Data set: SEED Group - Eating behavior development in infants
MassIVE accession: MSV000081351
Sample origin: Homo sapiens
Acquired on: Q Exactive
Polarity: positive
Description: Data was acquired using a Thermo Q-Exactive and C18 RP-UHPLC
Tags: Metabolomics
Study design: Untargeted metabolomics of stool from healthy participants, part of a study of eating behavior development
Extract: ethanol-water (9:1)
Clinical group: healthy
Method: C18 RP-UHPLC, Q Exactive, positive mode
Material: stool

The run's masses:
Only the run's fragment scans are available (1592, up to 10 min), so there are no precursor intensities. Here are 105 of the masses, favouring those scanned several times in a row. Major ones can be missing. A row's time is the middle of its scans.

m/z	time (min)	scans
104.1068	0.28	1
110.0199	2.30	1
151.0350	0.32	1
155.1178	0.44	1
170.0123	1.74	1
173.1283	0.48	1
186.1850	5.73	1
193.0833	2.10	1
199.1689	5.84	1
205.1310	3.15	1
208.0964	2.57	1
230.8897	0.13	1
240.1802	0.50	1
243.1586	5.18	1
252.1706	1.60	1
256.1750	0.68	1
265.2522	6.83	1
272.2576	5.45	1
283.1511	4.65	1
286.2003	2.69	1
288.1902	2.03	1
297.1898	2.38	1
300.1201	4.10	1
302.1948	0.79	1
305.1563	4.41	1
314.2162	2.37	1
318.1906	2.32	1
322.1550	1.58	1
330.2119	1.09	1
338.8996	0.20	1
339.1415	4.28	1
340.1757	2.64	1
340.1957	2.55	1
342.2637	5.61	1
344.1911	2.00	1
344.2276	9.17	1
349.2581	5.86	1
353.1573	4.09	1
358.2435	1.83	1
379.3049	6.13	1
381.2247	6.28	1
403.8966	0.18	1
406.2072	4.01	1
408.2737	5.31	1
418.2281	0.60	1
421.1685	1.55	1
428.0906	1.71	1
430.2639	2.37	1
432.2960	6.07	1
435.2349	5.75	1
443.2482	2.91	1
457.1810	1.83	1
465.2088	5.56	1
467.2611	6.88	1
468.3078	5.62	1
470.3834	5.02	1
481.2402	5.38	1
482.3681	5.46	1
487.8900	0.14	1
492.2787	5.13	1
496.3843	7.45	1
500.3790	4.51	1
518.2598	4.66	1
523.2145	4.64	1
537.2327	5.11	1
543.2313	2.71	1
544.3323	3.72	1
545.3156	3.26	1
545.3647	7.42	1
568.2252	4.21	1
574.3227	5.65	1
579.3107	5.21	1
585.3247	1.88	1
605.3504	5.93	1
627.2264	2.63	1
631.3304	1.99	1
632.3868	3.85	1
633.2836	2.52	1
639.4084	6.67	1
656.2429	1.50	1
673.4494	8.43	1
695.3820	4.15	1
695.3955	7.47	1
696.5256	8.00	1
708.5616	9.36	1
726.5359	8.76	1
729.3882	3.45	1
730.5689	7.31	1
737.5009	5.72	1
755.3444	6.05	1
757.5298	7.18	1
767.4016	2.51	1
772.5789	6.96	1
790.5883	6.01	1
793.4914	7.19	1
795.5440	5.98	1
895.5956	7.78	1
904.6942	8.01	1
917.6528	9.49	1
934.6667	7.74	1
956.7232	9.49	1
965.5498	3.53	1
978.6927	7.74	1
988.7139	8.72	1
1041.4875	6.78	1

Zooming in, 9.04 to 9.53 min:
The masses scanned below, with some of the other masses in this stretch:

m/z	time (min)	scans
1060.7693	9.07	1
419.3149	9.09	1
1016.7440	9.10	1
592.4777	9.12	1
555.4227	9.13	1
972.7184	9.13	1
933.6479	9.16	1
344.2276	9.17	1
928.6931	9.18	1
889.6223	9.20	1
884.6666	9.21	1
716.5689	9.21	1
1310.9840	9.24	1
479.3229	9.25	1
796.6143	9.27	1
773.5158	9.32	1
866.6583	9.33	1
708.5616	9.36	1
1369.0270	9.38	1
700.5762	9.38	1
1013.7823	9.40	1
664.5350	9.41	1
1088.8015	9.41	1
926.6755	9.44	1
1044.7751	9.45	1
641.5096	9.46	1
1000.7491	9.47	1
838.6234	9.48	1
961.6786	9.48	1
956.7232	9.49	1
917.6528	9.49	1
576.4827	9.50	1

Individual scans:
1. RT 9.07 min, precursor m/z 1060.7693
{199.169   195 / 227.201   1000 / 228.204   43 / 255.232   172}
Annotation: Ion C54H110NO18+, likely [M+NH4]+ of C54H106O18; structure open. Estimated probability 0.75.
Ranked candidates for C54H106O18 [M+NH4]+:
  12% CCCCCCCCCCCC(=O)OCCOCCOCCOCCOCCOCCOCCOCCOCCOCCOCCOCCOCCOCCOCCOC(=O)CCCCCCCCCCC (in silico)
  5% CCCCCCCCCCCCCC(=O)OCCOCCOCCOCCOCCOCCOCCOCCOCCOCCOCCOCCOCCOCCOCCOC(=O)CCCCCCCCC (in silico)
  83% other
Peak formulas, by exact mass:
  m/z 255.232 C16H31O2+
  m/z 227.201 C14H27O2+
  m/z 199.169 C12H23O2+

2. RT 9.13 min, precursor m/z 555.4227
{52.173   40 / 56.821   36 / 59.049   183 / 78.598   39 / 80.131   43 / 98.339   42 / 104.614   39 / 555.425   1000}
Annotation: Ion formula probably C30H60NaO7+. This ion alone may not settle the call.

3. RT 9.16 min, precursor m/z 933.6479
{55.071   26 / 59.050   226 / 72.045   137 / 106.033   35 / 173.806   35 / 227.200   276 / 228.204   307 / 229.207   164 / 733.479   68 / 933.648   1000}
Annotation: Ion formula probably C48H94NaO15+.

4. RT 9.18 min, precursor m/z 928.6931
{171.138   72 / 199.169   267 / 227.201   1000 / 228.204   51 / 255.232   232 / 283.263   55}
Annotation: [M+NH4]+ of C48H94O15; a weak lead is CCCCCCCCCCCC(=O)OCCOCCOCCOCCOCCOCCOCCOCCOCCOCCOCCOCCOC(=O)CCCCCCCCCCC or something close to it. Estimated probability 0.54. Class: Glycerolipids.
Peak formulas, by exact mass:
  m/z 283.263 C18H35O2+
  m/z 255.232 C16H31O2+
  m/z 227.201 C14H27O2+
  m/z 199.169 C12H23O2+
  m/z 171.138 C10H19O2+

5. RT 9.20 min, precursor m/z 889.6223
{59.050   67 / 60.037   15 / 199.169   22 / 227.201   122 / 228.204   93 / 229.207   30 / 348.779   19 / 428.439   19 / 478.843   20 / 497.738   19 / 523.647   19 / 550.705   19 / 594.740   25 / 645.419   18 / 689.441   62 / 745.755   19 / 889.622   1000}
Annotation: [M+Na]+ of C46H90O14; a weak lead is CCCCCCCCCCCC(=O)OCCOCCOCCOCCOCCOCCOCCOCCOCCOCCOCCOC(=O)CCCCCCCCCCC or something close to it.

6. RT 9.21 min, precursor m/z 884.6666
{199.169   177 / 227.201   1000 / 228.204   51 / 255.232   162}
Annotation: Elutes with scan 5, and the two masses fit one molecule, C46H90O14, as [M+Na]+ there and [M+NH4]+ here. That would make the ion C46H94NO14+.
Peak formulas, by exact mass:
  m/z 255.232 C16H31O2+
  m/z 227.201 C14H27O2+
  m/z 199.169 C12H23O2+

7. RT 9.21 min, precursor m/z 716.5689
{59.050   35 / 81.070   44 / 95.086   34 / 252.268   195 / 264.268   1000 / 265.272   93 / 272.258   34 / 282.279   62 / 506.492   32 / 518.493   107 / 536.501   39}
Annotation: Probably HexCer 34:1;O3, C40H77NO9, as [M+H]+. Estimated probability 0.73.
Peak formulas, by exact mass:
  m/z 518.493 C34H64NO2+
  m/z 282.279 C18H36NO+
  m/z 264.268 C18H34N+
  m/z 252.268 C17H34N+
  m/z 81.070 C6H9+

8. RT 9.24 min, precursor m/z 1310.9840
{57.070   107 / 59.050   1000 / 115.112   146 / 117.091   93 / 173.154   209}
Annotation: Small ions: 173.154 C10H21O2+, 117.091 C6H13O2+, 115.112 C7H15O+, 59.050 C3H7O+, 57.070 C4H9+.

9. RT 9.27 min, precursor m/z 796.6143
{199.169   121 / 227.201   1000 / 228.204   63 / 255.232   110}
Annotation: [M+NH4]+ of C42H82O12; a weak lead is CCCCCCCCCCCC(=O)OCCOCCOCCOCCOCCOCCOCCOCCOCCOC(=O)CCCCCCCCCCC or something close to it. Estimated probability 0.59.
Peak formulas, by exact mass:
  m/z 255.232 C16H31O2+
  m/z 227.201 C14H27O2+
  m/z 199.169 C12H23O2+

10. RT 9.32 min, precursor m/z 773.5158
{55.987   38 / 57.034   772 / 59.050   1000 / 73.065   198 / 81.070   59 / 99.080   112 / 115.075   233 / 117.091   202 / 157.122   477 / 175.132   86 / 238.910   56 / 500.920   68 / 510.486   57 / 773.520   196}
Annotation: Ion C40H78KO11+, likely [M+K]+ of C40H78O11; structure open. This ion alone may not settle the call. Estimated probability 0.77.
Peak formulas, by exact mass:
  m/z 773.520 C40H78KO11+ precursor
  m/z 175.132 C9H19O3+
  m/z 157.122 C9H17O2+
  m/z 117.091 C6H13O2+
  m/z 115.075 C6H11O2+
  m/z 99.080 C6H11O+
  m/z 81.070 C6H9+
  m/z 73.065 C4H9O+
  m/z 59.050 C3H7O+
  m/z 57.034 C3H5O+

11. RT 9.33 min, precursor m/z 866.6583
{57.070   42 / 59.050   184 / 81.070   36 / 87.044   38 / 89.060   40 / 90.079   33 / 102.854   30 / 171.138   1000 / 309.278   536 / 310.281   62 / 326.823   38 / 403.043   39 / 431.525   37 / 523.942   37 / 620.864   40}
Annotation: Small ions: 171.138 C10H19O2+, 59.050 C3H7O+.

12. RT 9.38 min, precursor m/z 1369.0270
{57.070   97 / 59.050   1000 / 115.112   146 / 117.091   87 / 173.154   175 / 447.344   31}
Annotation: Small ions: 173.154 C10H21O2+, 117.091 C6H13O2+, 115.112 C7H15O+, 59.050 C3H7O+, 57.070 C4H9+.

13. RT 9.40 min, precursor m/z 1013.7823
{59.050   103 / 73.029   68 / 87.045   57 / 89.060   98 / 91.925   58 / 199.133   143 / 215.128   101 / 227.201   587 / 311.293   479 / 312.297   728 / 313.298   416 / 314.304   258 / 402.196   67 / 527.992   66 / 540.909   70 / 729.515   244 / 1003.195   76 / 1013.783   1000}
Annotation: Small ions: 89.060 C4H9O2+, 87.045 C4H7O2+, 73.029 C3H5O2+, 59.050 C3H7O+.

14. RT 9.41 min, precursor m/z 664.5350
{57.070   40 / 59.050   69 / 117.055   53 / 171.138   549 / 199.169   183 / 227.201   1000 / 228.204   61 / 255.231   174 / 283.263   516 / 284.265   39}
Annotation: [M+NH4]+ of C36H70O9; a weak lead is CCCCCCCCCCCCCCCC(=O)OCCOCCOCCOCCOCCOCCOC(=O)CCCCCCC or something close to it. Estimated probability 0.52. Class: Fatty Acyls.
Ranked candidates for C36H70O9 [M+NH4]+:
  29% CCCCCCCCCCCCCCCC(=O)OCCOCCOCCOCCOCCOCCOC(=O)CCCCCCC
  28% CCCCCCCCCCCC(=O)OCCOCCOCCOCCOCCOCCOC(=O)CCCCCCCCCCC
  4% CCCCCCCCCCCCCC(=O)OCCOCCOCCOCCOCCOCCOC(=O)CCCCCCCCC (in silico)
  39% other
Peak formulas, by exact mass:
  m/z 283.263 C18H35O2+
  m/z 255.231 C16H31O2+
  m/z 227.201 C14H27O2+
  m/z 199.169 C12H23O2+
  m/z 171.138 C10H19O2+
  m/z 117.055 C5H9O3+
  m/z 59.050 C3H7O+

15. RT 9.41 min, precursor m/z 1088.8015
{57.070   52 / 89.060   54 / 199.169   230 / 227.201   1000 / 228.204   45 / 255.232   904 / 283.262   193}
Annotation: Ion formula probably C56H114NO18+. Estimated probability 0.58.
Ranked candidates for C56H110O18 [M+NH4]+:
  18% CCCCCCCCCCCCCC(=O)OCCOCCOCCOCCOCCOCCOCCOCCOCCOCCOCCOCCOCCOCCOCCOC(=O)CCCCCCCCCCC (in silico)
  82% other
Peak formulas, by exact mass:
  m/z 283.262 C18H35O2+
  m/z 255.232 C16H31O2+
  m/z 227.201 C14H27O2+
  m/z 199.169 C12H23O2+
  m/z 89.060 C4H9O2+
  m/z 57.070 C4H9+

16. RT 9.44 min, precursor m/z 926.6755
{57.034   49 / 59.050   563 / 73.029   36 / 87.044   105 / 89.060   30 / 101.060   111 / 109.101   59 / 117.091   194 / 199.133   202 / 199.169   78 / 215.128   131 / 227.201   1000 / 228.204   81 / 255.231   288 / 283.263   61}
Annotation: Small ions: 117.091 C6H13O2+, 109.101 C8H13+, 101.060 C5H9O2+, 87.044 C4H7O2+, 59.050 C3H7O+.

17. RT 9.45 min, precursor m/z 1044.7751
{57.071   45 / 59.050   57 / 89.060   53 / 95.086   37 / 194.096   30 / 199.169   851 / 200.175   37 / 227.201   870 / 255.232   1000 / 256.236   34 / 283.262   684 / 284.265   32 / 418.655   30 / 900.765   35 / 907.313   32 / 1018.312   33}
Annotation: Small ions: 89.060 C4H9O2+, 59.050 C3H7O+.

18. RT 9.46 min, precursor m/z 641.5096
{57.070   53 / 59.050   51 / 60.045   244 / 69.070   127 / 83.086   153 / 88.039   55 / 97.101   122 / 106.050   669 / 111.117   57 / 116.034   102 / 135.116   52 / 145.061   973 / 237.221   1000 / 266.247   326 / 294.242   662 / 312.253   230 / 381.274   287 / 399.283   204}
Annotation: Ion C36H69N2O7+, likely [M+H]+ of C36H68N2O7; structure open. Estimated probability 1.00. Class: Carboxylic acids and derivatives.
Ranked candidates for C36H68N2O7 [M+H]+:
  10% CC(C)CCCCCCCCCCCC(=O)OC(CCCCCCCCCCC(C)C)CC(=O)NCC(=O)NC(CO)C(=O)O
  8% Topostin D (D640), CCCCCCCCCCCCCC(CC(=O)NCC(=O)NC(CO)C(=O)O)OC(=O)CCCCCCCCCCCC(C)C
  82% other
Peak formulas, by exact mass:
  m/z 381.274 C21H37N2O4+
  m/z 312.253 C18H34NO3+
  m/z 294.242 C18H32NO2+
  m/z 266.247 C17H32NO+
  m/z 237.221 C16H29O+
  m/z 145.061 C5H9N2O3+
  m/z 135.116 C10H15+
  m/z 116.034 C4H6NO3+
  m/z 111.117 C8H15+
  m/z 106.050 C3H8NO3+
  m/z 97.101 C7H13+
  m/z 88.039 C3H6NO2+
  m/z 83.086 C6H11+
  m/z 69.070 C5H9+
  m/z 60.045 C2H6NO+
  m/z 59.050 C3H7O+
  m/z 57.070 C4H9+

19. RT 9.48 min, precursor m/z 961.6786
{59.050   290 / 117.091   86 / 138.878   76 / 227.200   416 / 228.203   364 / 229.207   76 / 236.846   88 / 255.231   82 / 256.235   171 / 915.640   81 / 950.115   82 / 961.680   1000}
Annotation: Ion C50H98NaO15+, likely [M+Na]+ of C50H98O15; structure open. Estimated probability 0.85. Class: Glycerolipids. This ion alone may not settle the call.
Peak formulas, by exact mass:
  m/z 961.680 C50H98NaO15+ precursor
  m/z 915.640 C48H92NaO14+ (C2H6O lost)
  m/z 255.231 C16H31O2+
  m/z 227.200 C14H27O2+
  m/z 117.091 C6H13O2+
  m/z 59.050 C3H7O+

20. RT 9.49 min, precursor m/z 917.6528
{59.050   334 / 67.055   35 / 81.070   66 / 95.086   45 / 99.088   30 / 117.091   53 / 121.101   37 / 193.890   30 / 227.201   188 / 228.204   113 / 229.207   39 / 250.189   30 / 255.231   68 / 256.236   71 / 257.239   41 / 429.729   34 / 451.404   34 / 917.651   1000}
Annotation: Small ions: 121.101 C9H13+, 117.091 C6H13O2+, 95.086 C7H11+, 81.070 C6H9+, 67.055 C5H7+, 59.050 C3H7O+.

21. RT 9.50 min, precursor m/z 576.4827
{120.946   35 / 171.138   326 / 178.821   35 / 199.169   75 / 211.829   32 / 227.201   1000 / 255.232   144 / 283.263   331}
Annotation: Ion formula C32H66NO7+; adduct and structure open. Estimated probability 0.98. Class: Glycerolipids.
Peak formulas, by exact mass:
  m/z 283.263 C18H35O2+
  m/z 255.232 C16H31O2+
  m/z 227.201 C14H27O2+
  m/z 199.169 C12H23O2+
  m/z 171.138 C10H19O2+

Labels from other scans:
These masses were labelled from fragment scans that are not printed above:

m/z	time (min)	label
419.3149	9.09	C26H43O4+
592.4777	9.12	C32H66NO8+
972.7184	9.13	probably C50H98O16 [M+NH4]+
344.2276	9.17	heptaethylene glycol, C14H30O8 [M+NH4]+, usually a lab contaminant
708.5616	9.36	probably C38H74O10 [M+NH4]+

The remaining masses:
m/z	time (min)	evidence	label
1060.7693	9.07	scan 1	probably C54H106O18 [M+NH4]+
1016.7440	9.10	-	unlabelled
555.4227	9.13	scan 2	tentatively C30H60NaO7+
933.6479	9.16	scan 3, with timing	probably [M+Na]+ of the molecule that gives 928.6931 (C48H94O15), usually a lab contaminant
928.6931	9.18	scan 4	tentatively CCCCCCCCCCCC(=O)OCCOCCOCCOCCOCCOCCOCCOCCOCCOCCOCCOCCOC(=O)CCCCCCCCCCC or an isomer, C48H94O15 [M+NH4]+, usually a lab contaminant
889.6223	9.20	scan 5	tentatively CCCCCCCCCCCC(=O)OCCOCCOCCOCCOCCOCCOCCOCCOCCOCCOCCOC(=O)CCCCCCCCCCC or an isomer, C46H90O14 [M+Na]+, usually a lab contaminant
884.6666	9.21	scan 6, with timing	probably [M+NH4]+ of the molecule that gives 889.6223 (C46H90O14), usually a lab contaminant
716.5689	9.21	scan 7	likely HexCer 34:1;O3, C40H77NO9 [M+H]+
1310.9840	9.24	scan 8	unlabelled
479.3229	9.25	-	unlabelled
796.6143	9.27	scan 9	tentatively CCCCCCCCCCCC(=O)OCCOCCOCCOCCOCCOCCOCCOCCOCCOC(=O)CCCCCCCCCCC or an isomer, C42H82O12 [M+NH4]+, usually a lab contaminant
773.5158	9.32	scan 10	probably C40H78O11 [M+K]+
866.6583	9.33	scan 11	unlabelled
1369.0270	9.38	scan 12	unlabelled
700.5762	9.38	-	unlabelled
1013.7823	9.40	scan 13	unlabelled
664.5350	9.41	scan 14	tentatively CCCCCCCCCCCCCCCC(=O)OCCOCCOCCOCCOCCOCCOC(=O)CCCCCCC or an isomer, C36H70O9 [M+NH4]+, usually a lab contaminant
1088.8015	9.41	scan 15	tentatively C56H114NO18+
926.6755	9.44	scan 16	unlabelled
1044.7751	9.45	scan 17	unlabelled
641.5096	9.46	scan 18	probably C36H68N2O7 [M+H]+
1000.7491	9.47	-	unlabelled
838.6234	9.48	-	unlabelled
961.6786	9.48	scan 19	probably C50H98O15 [M+Na]+
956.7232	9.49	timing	probably [M+NH4]+ of the molecule that gives 961.6786 (C50H98O15)
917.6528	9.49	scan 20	unlabelled
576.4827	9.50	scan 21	C32H66NO7+

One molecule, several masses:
- At 9.18 min, 2 masses probably come from one molecule, tentatively CCCCCCCCCCCC(=O)OCCOCCOCCOCCOCCOCCOCCOCCOCCOCCOCCOCCOC(=O)CCCCCCCCCCC or an isomer (C48H94O15), usually a lab contaminant: 928.6931 [M+NH4]+ and 933.6479 [M+Na]+.
- At 9.20 min, 2 masses probably come from one molecule, tentatively CCCCCCCCCCCC(=O)OCCOCCOCCOCCOCCOCCOCCOCCOCCOCCOCCOC(=O)CCCCCCCCCCC or an isomer (C46H90O14), usually a lab contaminant: 889.6223 [M+Na]+ and 884.6666 [M+NH4]+.
- At 9.48 min, 2 masses probably come from one molecule, C50H98O15: 961.6786 [M+Na]+ and 956.7232 [M+NH4]+.